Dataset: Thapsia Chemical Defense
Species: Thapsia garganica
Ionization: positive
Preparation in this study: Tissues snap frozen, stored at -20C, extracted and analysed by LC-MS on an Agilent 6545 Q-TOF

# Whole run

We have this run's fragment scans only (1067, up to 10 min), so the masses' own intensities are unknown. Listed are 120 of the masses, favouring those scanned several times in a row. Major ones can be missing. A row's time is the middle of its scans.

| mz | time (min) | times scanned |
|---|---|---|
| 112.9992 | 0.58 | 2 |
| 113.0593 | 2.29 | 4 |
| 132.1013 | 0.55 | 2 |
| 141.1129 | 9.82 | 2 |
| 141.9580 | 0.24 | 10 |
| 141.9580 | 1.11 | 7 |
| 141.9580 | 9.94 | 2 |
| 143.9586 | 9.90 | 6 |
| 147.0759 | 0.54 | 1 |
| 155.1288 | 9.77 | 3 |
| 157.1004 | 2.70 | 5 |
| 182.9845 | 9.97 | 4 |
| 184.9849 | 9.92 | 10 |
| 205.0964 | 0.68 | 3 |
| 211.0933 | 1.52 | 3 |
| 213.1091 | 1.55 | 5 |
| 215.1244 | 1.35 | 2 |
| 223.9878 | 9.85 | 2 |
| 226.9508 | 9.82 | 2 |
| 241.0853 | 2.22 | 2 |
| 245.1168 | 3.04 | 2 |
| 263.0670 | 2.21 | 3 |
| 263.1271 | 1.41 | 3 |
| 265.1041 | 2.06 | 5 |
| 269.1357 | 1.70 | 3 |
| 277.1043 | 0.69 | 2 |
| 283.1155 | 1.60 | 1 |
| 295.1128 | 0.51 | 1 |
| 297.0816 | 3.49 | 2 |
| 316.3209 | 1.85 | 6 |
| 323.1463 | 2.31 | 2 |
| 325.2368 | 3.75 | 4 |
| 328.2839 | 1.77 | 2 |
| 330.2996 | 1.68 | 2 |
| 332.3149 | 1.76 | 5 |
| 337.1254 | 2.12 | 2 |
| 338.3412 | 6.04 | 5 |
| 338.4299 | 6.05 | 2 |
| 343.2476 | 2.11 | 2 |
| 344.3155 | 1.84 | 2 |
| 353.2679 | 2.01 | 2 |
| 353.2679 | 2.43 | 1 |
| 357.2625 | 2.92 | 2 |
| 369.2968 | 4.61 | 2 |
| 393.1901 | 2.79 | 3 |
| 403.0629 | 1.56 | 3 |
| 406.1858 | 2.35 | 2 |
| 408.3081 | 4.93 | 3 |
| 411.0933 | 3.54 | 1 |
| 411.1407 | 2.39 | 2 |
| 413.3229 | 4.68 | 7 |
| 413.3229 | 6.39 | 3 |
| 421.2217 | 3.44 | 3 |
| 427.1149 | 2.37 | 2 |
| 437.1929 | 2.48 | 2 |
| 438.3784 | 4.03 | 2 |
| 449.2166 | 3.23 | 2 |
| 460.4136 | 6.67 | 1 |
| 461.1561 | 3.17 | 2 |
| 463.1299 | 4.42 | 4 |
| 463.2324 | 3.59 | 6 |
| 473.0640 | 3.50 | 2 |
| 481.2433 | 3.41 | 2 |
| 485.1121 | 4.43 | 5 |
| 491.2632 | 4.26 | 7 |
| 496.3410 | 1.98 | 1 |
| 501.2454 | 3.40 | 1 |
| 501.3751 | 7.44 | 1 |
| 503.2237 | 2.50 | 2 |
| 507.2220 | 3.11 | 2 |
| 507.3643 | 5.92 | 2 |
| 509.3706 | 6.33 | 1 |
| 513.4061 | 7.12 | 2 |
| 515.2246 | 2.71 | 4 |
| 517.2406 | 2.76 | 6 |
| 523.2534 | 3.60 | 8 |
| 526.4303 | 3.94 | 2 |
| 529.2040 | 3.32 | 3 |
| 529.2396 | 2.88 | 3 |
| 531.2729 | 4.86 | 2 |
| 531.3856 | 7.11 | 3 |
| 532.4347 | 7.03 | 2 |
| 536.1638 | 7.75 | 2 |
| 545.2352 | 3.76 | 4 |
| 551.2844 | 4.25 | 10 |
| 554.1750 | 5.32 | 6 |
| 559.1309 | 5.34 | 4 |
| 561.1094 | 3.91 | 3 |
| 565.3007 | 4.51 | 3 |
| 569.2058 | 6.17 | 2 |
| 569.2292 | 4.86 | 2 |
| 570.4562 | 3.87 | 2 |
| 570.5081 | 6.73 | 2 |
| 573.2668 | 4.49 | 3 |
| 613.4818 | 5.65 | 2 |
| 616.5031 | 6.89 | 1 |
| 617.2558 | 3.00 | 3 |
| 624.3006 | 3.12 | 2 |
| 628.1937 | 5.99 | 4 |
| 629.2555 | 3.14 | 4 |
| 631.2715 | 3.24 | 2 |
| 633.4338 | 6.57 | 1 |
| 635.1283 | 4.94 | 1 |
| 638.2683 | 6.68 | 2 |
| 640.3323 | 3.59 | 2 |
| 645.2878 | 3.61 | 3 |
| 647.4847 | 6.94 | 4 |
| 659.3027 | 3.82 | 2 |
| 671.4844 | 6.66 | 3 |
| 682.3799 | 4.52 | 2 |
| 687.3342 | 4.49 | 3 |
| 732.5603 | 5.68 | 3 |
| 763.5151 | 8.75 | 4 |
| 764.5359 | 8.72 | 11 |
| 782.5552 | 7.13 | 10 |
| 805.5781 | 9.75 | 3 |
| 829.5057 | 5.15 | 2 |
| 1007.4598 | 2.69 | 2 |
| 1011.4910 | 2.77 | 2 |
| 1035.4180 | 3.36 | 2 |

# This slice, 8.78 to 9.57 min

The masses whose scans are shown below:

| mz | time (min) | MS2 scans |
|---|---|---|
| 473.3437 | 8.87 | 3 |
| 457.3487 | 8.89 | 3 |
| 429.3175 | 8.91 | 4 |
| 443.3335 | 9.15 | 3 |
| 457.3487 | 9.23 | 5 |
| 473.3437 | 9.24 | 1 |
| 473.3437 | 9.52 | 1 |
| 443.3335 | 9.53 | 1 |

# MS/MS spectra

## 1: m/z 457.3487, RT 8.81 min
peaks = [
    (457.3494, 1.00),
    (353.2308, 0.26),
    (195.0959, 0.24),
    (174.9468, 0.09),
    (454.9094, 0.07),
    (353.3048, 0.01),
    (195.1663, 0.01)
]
Ion formula probably C24H50NaO6+. A better scan would help confirm this.

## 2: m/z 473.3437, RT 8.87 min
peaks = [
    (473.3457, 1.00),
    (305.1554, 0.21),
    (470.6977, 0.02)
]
Tentatively Hexaethylene glycol monododecyl ether, CCCCCCCCCCCCOCCOCCOCCOCCOCCOCCO or a related isomer (C24H50O7, [M+Na]+). Likely class: Organooxygen compounds. A better scan would help confirm this.

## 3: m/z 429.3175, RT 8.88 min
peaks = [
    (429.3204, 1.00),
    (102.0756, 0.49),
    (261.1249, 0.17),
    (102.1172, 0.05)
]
Ion formula probably C22H46NaO6+. A better scan would help confirm this.

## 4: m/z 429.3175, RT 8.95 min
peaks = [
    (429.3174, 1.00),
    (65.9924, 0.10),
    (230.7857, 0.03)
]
Ion formula probably C22H46NaO6+. A better scan would help confirm this.

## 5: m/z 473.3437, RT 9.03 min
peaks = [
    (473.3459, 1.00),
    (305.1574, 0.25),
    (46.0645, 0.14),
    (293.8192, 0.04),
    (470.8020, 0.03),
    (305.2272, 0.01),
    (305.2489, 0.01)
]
Tentatively Hexaethylene glycol monododecyl ether, CCCCCCCCCCCCOCCOCCOCCOCCOCCOCCO or a related isomer (C24H50O7, [M+Na]+).

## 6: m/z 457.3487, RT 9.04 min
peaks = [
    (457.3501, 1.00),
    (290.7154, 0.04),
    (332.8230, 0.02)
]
Ion formula probably C24H50NaO6+. A better scan would help confirm this.

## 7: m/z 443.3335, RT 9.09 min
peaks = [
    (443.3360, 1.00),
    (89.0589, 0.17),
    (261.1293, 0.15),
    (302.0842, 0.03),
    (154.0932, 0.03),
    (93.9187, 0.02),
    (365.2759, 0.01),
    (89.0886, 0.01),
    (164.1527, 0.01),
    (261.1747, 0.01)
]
Likely formula C23H48O6 ([M+Na]+, ion C23H48NaO6+). Likely class: Organooxygen compounds. A better scan would help confirm this.
Ranked candidates for C23H48O6 [M+Na]+:
  0.12 2-[2-[2-[2-(2-tridecoxyethoxy)ethoxy]ethoxy]ethoxy]ethanol, CCCCCCCCCCCCCOCCOCCOCCOCCOCCO
  0.88 none of these

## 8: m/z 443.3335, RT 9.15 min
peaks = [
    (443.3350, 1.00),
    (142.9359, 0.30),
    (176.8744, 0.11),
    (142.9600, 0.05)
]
Ion formula probably C23H48NaO6+. A better scan would help confirm this.

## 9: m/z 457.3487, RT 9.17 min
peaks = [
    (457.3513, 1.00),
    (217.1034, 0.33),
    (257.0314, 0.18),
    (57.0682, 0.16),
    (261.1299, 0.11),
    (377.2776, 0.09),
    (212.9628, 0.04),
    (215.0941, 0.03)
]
Ion formula probably C24H50NaO6+. A better scan would help confirm this.

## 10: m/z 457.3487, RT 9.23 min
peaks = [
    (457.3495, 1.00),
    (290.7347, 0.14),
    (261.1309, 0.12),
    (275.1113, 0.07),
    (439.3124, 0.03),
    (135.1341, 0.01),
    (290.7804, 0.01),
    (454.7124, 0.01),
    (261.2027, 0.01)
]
Ion formula probably C24H50NaO6+. A better scan would help confirm this.

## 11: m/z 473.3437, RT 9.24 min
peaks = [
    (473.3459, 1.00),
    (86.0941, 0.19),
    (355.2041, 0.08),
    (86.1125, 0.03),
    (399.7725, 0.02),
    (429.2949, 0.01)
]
Ion formula probably C24H50NaO7+. A better scan would help confirm this.

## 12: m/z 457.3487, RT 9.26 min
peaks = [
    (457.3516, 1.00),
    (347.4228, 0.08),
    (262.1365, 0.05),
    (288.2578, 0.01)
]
Ion formula probably C24H50NaO6+. A better scan would help confirm this.

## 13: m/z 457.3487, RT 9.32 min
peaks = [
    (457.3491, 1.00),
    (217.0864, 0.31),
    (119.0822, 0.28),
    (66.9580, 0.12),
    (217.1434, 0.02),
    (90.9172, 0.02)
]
Ion formula probably C24H50NaO6+. A better scan would help confirm this.

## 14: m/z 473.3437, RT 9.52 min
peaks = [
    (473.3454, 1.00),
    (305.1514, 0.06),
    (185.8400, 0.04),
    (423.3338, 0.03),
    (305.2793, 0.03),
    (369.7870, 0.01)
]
Likely formula C24H50O7 ([M+Na]+, ion C24H50NaO7+).

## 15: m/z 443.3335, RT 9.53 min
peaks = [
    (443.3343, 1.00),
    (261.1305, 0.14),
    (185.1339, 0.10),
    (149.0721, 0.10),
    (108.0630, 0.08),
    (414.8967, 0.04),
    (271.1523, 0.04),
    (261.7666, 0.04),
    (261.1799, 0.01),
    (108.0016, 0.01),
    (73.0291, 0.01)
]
Ion formula probably C23H48NaO6+. A better scan would help confirm this.

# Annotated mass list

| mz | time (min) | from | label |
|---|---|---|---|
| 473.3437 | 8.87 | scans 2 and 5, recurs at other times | tentatively Hexaethylene glycol monododecyl ether or an isomer, C24H50O7 [M+Na]+, usually a lab contaminant (perhaps background, or a peak's tail) |
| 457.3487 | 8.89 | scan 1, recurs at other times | tentatively C24H50NaO6+ (perhaps background, or a peak's tail) |
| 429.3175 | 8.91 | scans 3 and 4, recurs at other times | tentatively C22H46NaO6+ (perhaps background, or a peak's tail) |
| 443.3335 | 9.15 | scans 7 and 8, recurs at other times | probably C23H48O6 [M+Na]+ (perhaps background, or a peak's tail) |
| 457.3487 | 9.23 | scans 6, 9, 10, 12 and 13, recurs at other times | tentatively C24H50NaO6+ (perhaps background, or a peak's tail) |
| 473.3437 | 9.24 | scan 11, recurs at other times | tentatively C24H50NaO7+ (perhaps background, or a peak's tail) |
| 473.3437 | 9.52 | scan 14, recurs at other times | probably C24H50O7 [M+Na]+ (perhaps background, or a peak's tail) |
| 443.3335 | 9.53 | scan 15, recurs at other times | tentatively C23H48NaO6+ (perhaps background, or a peak's tail) |